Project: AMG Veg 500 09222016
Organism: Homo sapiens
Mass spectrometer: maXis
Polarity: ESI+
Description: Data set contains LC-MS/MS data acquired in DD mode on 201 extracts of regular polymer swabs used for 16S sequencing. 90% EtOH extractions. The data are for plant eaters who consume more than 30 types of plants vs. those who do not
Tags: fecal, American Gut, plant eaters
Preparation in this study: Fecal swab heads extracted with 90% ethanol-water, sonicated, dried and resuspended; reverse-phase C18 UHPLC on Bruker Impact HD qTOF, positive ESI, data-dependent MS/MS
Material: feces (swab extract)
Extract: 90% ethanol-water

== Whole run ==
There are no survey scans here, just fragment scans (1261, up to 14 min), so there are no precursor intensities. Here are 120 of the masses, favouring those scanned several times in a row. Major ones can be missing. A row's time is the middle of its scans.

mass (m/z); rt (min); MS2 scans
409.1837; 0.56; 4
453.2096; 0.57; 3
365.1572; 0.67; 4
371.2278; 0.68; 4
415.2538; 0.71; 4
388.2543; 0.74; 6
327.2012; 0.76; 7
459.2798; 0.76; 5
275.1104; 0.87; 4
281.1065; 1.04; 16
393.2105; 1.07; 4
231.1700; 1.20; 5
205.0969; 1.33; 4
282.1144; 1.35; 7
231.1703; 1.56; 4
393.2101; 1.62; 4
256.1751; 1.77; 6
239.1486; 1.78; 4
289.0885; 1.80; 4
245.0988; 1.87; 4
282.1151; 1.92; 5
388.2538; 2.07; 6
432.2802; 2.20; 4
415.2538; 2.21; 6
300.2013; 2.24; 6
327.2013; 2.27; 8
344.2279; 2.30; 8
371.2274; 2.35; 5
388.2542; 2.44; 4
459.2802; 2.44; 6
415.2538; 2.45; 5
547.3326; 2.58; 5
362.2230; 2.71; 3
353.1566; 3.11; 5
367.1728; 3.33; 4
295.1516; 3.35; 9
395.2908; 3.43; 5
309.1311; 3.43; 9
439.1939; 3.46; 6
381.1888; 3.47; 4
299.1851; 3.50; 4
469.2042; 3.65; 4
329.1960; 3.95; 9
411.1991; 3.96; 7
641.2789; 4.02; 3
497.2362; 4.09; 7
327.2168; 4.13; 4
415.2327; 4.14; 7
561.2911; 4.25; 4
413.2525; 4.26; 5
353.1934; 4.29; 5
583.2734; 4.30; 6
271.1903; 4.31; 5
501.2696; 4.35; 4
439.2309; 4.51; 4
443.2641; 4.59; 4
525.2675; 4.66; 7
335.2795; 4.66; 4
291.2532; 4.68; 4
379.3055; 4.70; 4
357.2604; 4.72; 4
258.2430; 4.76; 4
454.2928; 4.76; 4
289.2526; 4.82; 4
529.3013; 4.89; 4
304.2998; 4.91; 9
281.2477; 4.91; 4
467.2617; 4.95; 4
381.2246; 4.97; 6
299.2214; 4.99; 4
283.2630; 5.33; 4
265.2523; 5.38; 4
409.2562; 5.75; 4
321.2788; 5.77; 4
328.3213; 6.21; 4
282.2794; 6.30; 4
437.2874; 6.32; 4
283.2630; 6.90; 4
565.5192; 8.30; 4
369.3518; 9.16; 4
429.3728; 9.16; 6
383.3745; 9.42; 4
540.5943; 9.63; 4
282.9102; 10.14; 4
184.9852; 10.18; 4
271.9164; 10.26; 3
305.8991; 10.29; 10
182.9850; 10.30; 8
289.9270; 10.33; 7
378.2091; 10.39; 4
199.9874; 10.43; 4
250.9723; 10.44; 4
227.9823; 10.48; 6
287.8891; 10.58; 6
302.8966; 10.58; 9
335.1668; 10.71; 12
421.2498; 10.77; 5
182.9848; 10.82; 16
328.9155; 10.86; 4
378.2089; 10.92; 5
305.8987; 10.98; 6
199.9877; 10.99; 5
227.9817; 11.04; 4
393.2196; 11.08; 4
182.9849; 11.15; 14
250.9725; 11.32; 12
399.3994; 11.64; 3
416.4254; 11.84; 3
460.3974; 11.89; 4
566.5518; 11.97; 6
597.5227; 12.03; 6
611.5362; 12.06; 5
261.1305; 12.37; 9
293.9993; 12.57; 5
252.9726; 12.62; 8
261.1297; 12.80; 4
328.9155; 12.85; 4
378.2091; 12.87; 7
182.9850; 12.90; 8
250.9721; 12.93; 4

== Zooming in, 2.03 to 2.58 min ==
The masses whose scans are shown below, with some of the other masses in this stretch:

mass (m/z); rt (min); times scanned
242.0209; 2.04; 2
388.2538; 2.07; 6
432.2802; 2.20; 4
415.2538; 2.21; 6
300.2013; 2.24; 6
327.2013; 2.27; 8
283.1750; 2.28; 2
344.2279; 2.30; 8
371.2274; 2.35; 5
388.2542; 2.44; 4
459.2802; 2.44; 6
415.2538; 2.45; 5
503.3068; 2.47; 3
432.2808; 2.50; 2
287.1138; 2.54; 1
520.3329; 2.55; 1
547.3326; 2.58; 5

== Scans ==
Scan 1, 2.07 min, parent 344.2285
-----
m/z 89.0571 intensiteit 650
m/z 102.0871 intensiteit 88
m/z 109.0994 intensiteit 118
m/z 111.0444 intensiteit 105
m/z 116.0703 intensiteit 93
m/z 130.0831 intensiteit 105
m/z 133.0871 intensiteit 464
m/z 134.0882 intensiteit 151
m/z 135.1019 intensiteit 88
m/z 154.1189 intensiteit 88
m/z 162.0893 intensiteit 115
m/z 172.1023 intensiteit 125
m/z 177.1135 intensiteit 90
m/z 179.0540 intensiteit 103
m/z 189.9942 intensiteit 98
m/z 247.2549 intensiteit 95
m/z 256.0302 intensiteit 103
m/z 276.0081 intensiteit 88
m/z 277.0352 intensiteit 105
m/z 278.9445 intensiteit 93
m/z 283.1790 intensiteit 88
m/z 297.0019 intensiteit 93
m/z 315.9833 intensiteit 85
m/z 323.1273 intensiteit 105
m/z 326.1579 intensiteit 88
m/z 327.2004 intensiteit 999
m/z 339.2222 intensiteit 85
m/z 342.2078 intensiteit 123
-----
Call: Best ion formula, uncertain: C14H34NO8+. A better scan would help confirm this.

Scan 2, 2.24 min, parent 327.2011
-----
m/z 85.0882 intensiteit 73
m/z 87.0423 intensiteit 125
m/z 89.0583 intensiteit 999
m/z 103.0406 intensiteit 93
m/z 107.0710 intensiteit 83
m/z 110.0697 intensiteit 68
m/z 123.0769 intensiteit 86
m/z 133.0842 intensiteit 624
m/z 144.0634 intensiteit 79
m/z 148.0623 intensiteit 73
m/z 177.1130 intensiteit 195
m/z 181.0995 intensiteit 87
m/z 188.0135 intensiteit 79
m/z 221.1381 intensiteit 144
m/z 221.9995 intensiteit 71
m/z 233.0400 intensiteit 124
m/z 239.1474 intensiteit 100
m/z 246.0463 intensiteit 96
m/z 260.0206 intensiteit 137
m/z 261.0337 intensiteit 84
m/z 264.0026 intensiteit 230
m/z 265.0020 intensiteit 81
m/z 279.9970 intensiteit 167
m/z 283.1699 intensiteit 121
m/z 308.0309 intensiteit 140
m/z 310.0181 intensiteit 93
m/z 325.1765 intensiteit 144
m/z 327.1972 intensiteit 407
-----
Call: Tentatively heptaethylene glycol, OCCOCCOCCOCCOCCOCCOCCO (C14H30O8, [M+H]+).

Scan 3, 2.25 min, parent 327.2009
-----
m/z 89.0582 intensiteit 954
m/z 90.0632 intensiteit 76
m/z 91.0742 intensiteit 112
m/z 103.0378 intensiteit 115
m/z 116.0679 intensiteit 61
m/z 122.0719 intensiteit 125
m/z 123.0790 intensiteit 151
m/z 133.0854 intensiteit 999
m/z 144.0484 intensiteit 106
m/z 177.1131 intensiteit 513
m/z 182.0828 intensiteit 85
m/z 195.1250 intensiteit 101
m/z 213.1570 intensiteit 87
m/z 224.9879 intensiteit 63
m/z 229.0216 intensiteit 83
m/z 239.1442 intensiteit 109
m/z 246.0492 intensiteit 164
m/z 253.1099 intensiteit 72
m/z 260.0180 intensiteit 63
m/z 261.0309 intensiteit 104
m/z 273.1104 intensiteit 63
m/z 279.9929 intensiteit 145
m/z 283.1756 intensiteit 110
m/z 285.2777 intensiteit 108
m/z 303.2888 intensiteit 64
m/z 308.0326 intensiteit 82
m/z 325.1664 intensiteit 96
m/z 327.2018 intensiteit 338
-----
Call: C14H30O8, seen as [M+H]+; assigned to heptaethylene glycol, OCCOCCOCCOCCOCCOCCOCCO.

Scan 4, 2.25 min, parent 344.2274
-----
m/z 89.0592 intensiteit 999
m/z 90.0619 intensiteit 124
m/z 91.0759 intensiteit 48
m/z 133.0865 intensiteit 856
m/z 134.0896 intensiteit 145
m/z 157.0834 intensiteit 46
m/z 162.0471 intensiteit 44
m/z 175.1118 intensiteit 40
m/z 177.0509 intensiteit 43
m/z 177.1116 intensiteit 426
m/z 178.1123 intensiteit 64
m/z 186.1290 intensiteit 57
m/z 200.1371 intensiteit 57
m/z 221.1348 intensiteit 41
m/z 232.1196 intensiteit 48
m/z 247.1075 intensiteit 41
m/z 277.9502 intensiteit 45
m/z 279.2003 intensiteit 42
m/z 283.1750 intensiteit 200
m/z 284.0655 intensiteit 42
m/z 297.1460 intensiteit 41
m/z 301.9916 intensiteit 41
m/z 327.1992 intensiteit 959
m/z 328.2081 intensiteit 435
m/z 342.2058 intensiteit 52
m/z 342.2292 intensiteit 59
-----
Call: Appears at about the same time as scan 3, and the two masses fit one molecule, C14H30O8, as [M+H]+ there and [M+NH4]+ here. Likely heptaethylene glycol, OCCOCCOCCOCCOCCOCCOCCO (C14H30O8, [M+NH4]+). A better scan would help confirm this. Confidence 0.83.
Peak formulas, by exact mass: 89.0592 = C4H9O2+ (piece *CCOCCO); 91.0759 = C4H11O2+ (piece *CCOCCO); 175.1118 = C12H15O+; 177.1116 = C8H17O4+ (piece *CCOCCOCCOCCO); 327.1992 = C14H31O8+
Structure candidates for C14H30O8 [M+NH4]+, most likely first: heptaethylene glycol, OCCOCCOCCOCCOCCOCCOCCO: 83%; not listed: 17%

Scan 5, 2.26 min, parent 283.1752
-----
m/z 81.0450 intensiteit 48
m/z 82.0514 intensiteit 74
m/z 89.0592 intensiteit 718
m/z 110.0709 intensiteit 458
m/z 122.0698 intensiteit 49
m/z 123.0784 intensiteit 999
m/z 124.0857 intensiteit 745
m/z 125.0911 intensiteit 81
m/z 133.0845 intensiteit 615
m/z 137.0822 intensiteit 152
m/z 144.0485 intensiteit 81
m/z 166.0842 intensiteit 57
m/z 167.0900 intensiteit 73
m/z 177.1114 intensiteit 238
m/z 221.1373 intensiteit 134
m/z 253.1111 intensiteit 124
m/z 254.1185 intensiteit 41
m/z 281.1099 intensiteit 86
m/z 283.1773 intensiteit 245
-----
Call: Likely Hexaethylene glycol, OCCOCCOCCOCCOCCOCCO (C12H26O7, [M+H]+). Some main peaks are unassigned, so the spectrum may be mixed.

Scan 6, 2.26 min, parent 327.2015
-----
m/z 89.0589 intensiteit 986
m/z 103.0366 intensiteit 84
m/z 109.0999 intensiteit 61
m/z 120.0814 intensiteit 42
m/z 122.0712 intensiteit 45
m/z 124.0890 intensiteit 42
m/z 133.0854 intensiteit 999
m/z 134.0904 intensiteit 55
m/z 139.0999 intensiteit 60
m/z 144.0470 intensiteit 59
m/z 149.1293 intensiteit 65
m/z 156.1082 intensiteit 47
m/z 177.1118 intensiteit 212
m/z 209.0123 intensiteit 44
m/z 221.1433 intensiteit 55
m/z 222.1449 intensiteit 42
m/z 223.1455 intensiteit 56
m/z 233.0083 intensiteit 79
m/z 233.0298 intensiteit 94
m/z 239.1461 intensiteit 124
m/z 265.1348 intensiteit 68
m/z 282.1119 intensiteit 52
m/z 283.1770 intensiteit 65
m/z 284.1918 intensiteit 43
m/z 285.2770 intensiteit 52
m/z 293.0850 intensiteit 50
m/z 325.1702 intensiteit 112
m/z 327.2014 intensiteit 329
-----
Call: C14H30O8, seen as [M+H]+; assigned to heptaethylene glycol, OCCOCCOCCOCCOCCOCCOCCO. Confidence 0.93. Class: Organooxygen compounds. A better scan would help confirm this.
Peak formulas, by exact mass: 89.0589 = C4H9O2+ (piece *CCOCCO); 109.0999 = C8H13+; 133.0854 = C6H13O3+ (piece *CCOCCOCCO); 177.1118 = C8H17O4+ (piece *CCOCCOCCOCCO); 327.2014 = precursor
Structure candidates for C14H30O8 [M+H]+, most likely first: heptaethylene glycol, OCCOCCOCCOCCOCCOCCOCCO: 93%; not listed: 7%

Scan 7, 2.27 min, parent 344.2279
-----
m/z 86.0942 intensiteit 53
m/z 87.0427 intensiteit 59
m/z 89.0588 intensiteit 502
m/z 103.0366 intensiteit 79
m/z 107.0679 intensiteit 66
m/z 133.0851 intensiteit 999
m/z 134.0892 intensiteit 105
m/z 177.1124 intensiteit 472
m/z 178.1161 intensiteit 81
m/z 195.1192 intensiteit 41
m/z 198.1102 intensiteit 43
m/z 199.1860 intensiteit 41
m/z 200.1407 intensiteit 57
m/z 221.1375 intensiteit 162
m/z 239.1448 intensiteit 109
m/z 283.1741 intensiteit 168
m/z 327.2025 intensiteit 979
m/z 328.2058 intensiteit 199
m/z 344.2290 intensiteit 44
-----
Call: Comes out with scan 3, and the two masses fit one molecule, C14H30O8, as [M+H]+ there and [M+NH4]+ here. So this ion is probably C14H34NO8+.

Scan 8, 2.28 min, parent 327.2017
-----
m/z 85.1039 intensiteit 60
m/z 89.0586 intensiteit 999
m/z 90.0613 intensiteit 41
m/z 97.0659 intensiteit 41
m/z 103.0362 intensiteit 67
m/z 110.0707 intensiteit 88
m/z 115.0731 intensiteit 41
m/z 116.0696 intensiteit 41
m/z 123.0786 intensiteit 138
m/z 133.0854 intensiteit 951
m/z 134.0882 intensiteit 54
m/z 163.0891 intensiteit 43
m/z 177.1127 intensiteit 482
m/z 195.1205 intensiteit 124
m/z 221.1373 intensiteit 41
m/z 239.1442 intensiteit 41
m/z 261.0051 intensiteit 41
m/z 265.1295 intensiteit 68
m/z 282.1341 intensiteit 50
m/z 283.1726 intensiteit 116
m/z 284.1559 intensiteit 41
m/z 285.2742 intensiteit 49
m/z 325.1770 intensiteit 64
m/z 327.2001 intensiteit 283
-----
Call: C14H30O8, seen as [M+H]+; assigned to heptaethylene glycol, OCCOCCOCCOCCOCCOCCOCCO. Confidence 0.93. Class: Organooxygen compounds. A better scan would help confirm this.
Peak formulas, by exact mass: 89.0586 = C4H9O2+ (piece *CCOCCO); 133.0854 = C6H13O3+ (piece *CCOCCOCCO); 221.1373 = C10H21O5+ (piece *CCOCCOCCOCCOCCO); 327.2001 = precursor
Structure candidates for C14H30O8 [M+H]+, most likely first: heptaethylene glycol, OCCOCCOCCOCCOCCOCCOCCO: 93%; not listed: 7%

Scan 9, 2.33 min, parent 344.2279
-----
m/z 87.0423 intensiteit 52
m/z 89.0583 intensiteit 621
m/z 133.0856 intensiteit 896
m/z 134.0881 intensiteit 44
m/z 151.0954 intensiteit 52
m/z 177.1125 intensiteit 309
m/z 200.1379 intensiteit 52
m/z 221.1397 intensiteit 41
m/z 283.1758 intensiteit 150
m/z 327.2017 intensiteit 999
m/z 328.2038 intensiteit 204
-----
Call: Comes out with scan 3, and the two masses fit one molecule, C14H30O8, as [M+H]+ there and [M+NH4]+ here. The ion is then C14H34NO8+.

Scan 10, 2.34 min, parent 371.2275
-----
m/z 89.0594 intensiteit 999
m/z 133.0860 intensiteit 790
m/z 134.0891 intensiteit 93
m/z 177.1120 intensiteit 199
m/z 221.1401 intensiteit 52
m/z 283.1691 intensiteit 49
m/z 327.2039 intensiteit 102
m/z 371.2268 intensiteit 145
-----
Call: The ion is C16H35O9+. A better scan would help confirm this. Confidence 0.94.
Peak formulas, by exact mass: 89.0594 = C4H9O2+; 133.0860 = C6H13O3+; 177.1120 = C8H17O4+; 371.2268 = precursor

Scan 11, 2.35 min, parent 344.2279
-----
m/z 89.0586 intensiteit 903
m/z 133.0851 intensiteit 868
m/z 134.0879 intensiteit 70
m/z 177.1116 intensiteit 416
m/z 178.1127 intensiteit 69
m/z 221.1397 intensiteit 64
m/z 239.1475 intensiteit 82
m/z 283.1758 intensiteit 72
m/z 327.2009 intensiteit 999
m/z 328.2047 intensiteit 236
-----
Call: Elutes with scan 3, and together they fit one molecule, C14H30O8, as [M+H]+ there and [M+NH4]+ here. Tentatively heptaethylene glycol, OCCOCCOCCOCCOCCOCCOCCO (C14H30O8, [M+NH4]+). Confidence 0.57. Class: Organooxygen compounds.
Peak formulas, by exact mass: 89.0586 = C4H9O2+; 133.0851 = C6H13O3+; 177.1116 = C8H17O4+; 239.1475 = C10H23O6+; 327.2009 = C14H31O8+
Structure candidates for C14H30O8 [M+NH4]+, most likely first: heptaethylene glycol, OCCOCCOCCOCCOCCOCCOCCO: 57%; not listed: 43%

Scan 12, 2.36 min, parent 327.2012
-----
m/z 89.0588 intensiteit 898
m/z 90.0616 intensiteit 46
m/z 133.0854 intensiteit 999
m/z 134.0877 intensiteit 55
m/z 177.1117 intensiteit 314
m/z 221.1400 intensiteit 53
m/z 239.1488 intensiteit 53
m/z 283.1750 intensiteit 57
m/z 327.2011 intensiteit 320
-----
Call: Tentatively heptaethylene glycol, OCCOCCOCCOCCOCCOCCOCCO (C14H30O8, [M+H]+). Confidence 0.50. Class: Organooxygen compounds.
Peak formulas, by exact mass: 89.0588 = C4H9O2+; 133.0854 = C6H13O3+; 177.1117 = C8H17O4+; 239.1488 = C10H23O6+; 327.2011 = precursor
Structure candidates for C14H30O8 [M+H]+, most likely first: heptaethylene glycol, OCCOCCOCCOCCOCCOCCOCCO: 50%; not listed: 50%

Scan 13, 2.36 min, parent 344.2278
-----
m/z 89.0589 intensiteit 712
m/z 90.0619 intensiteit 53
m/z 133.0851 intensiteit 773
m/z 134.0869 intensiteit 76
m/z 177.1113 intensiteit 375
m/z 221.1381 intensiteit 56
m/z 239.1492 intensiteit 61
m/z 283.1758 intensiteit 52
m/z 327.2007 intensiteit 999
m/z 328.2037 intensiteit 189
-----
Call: Appears at about the same time as scan 3, and the two masses fit one molecule, C14H30O8, as [M+H]+ there and [M+NH4]+ here. Tentatively heptaethylene glycol, OCCOCCOCCOCCOCCOCCOCCO (C14H30O8, [M+NH4]+). Confidence 0.57. Class: Organooxygen compounds.
Peak formulas, by exact mass: 89.0589 = C4H9O2+; 133.0851 = C6H13O3+; 177.1113 = C8H17O4+; 327.2007 = C14H31O8+
Structure candidates for C14H30O8 [M+NH4]+, most likely first: heptaethylene glycol, OCCOCCOCCOCCOCCOCCOCCO: 57%; not listed: 43%

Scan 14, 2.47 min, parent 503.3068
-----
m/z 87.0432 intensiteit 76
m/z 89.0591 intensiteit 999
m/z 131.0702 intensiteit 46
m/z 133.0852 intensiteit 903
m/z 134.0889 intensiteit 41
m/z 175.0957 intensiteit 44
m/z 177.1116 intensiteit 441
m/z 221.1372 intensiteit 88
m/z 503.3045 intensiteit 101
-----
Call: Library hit: undecaethylene glycol; C22H46O12; [M+H]+; OCCOCCOCCOCCOCCOCCOCCOCCOCCOCCOCCO. Class: Organic oxygen compounds / Organooxygen compounds.
Peak formulas, by exact mass: 87.0432 = C4H7O2+; 89.0591 = C4H9O2+ (piece *CCOCCO); 131.0702 = C6H11O3+; 133.0852 = C6H13O3+ (piece *CCOCCOCCO); 175.0957 = C8H15O4+; 177.1116 = C8H17O4+ (piece *CCOCCOCCOCCO); 221.1372 = C10H21O5+ (piece *CCOCCOCCOCCOCCO); 503.3045 = precursor

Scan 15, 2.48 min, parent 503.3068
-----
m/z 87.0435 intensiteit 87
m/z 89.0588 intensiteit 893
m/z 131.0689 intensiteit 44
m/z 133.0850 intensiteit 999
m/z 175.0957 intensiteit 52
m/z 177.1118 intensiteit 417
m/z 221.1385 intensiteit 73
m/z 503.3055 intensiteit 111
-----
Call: [M+H]+ of undecaethylene glycol (C22H46O12); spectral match. C(COCCOCCOCCOCCOCCOCCOCCOCCO)OCCOCCO No standard was run, so an isomer is possible. (Organic oxygen compounds / Organooxygen compounds).
Peak formulas, by exact mass: 87.0435 = C4H7O2+; 89.0588 = C4H9O2+ (piece *CCOCCO); 131.0689 = C6H11O3+; 133.0850 = C6H13O3+ (piece *CCOCCOCCO); 175.0957 = C8H15O4+; 177.1118 = C8H17O4+ (piece *CCOCCOCCOCCO); 503.3055 = precursor

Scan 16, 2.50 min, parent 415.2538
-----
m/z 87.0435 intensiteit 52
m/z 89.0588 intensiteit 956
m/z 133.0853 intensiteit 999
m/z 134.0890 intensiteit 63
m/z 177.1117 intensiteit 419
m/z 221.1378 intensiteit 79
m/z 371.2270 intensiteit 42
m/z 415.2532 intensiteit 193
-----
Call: The ion is C18H39O10+. Confidence 0.99. Class: Organooxygen compounds.
Peak formulas, by exact mass: 87.0435 = C4H7O2+; 89.0588 = C4H9O2+; 133.0853 = C6H13O3+; 177.1117 = C8H17O4+; 221.1378 = C10H21O5+; 371.2270 = C16H35O9+; 415.2532 = precursor

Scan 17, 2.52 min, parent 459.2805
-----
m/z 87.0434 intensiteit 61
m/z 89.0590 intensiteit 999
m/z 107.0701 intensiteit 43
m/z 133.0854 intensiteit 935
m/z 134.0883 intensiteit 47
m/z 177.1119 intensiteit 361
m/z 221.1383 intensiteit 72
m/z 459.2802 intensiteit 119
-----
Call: Level 3: C20H42O11 | [M+H]+ | decaethylene glycol or isomer | OCCOCCOCCOCCOCCOCCOCCOCCOCCOCCO. Compound class: Organic oxygen compounds / Organooxygen compounds.
Peak formulas, by exact mass: 87.0434 = C4H7O2+; 89.0590 = C4H9O2+; 107.0701 = C4H11O3+; 133.0854 = C6H13O3+; 177.1119 = C8H17O4+; 221.1383 = C10H21O5+; 459.2802 = precursor

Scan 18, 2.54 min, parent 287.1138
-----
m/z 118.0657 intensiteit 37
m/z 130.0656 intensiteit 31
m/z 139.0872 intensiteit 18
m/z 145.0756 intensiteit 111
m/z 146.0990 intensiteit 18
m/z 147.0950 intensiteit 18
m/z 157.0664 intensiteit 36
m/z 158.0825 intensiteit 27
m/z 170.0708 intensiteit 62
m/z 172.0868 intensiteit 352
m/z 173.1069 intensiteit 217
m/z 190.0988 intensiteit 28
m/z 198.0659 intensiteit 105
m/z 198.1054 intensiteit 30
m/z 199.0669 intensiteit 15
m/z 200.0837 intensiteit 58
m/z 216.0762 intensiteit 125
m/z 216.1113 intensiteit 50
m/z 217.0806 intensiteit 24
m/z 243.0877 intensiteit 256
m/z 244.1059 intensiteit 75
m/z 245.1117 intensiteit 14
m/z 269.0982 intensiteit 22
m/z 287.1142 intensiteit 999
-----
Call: Likely 10-(2-hydroxyethyl)-7,8-dimethylbenzo[g]pteridine-2,4-dione, Cc1cc2nc3c(=O)[nH]c(=O)nc-3n(CCO)c2cc1C (C14H14N4O3, [M+H]+). Confidence 0.76. Class: Pteridines and derivatives.
Peak formulas, by exact mass: 145.0756 = C9H9N2+; 170.0708 = C10H8N3+; 172.0868 = C10H10N3+; 173.1069 = C11H13N2+; 198.0659 = C11H8N3O+; 216.0762 = C11H10N3O2+; 216.1113 = C12H14N3O+; 287.1142 = precursor
Structure candidates for C14H14N4O3 [M+H]+, most likely first: 10-(2-hydroxyethyl)-7,8-dimethylbenzo[g]pteridine-2,4-dione, Cc1cc2nc3c(=O)[nH]c(=O)nc-3n(CCO)c2cc1C: 76%; not listed: 24%

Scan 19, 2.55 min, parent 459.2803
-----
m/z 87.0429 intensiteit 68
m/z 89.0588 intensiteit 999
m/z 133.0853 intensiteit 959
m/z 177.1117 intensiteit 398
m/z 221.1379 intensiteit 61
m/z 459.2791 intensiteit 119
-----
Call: [M+H]+ of C20H42O11. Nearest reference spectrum decaethylene glycol, OCCOCCOCCOCCOCCOCCOCCOCCOCCOCCO; the fit is partial, so an isomer is as likely. Class: Organic oxygen compounds > Organooxygen compounds.
Peak formulas, by exact mass: 87.0429 = C4H7O2+; 89.0588 = C4H9O2+; 133.0853 = C6H13O3+; 177.1117 = C8H17O4+; 221.1379 = C10H21O5+; 459.2791 = precursor

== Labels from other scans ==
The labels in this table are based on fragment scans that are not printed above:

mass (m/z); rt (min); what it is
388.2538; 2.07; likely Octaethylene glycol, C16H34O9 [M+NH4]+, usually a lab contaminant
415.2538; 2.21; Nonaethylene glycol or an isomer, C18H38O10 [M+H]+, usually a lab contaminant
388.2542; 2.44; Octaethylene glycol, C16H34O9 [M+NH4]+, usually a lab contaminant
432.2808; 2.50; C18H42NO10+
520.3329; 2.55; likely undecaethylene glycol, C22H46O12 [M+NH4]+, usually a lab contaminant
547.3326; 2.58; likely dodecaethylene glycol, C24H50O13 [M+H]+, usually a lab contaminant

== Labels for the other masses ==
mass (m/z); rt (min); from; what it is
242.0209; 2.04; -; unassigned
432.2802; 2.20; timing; probably [M+NH4]+ of the molecule that gives 415.2538 (Nonaethylene glycol or an isomer), usually a lab contaminant
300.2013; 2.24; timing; probably [M+NH4]+ of the molecule that gives 283.1750 (likely Hexaethylene glycol), usually a lab contaminant
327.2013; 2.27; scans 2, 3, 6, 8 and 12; likely heptaethylene glycol, C14H30O8 [M+H]+, usually a lab contaminant
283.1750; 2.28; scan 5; likely Hexaethylene glycol, C12H26O7 [M+H]+ (the spectrum may be mixed), usually a lab contaminant
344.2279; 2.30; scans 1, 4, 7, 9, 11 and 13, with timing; probably [M+NH4]+ of the molecule that gives 327.2013 (likely heptaethylene glycol), usually a lab contaminant
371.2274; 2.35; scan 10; probably C16H35O9+, in a PEG-type series, so probably a contaminant
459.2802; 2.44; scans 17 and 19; tentatively decaethylene glycol or an isomer, C20H42O11 [M+H]+, usually a lab contaminant
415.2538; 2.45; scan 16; C18H39O10+, in a PEG-type series, so probably a contaminant
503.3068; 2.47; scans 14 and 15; putatively undecaethylene glycol, C22H46O12 [M+H]+, usually a lab contaminant
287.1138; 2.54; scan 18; likely 10-(2-hydroxyethyl)-7,8-dimethylbenzo[g]pteridine-2,4-dione, C14H14N4O3 [M+H]+

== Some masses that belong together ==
- At 2.21 min, 2 masses probably come from one molecule, Nonaethylene glycol or an isomer (C18H38O10), usually a lab contaminant: 415.2538 [M+H]+ and 432.2802 [M+NH4]+.
- At 2.27 min, 2 masses probably come from one molecule, likely heptaethylene glycol (C14H30O8), usually a lab contaminant: 327.2013 [M+H]+ and 344.2279 [M+NH4]+.
- At 2.28 min, 2 masses probably come from one molecule, likely Hexaethylene glycol (C12H26O7), usually a lab contaminant: 283.1750 [M+H]+ and 300.2013 [M+NH4]+.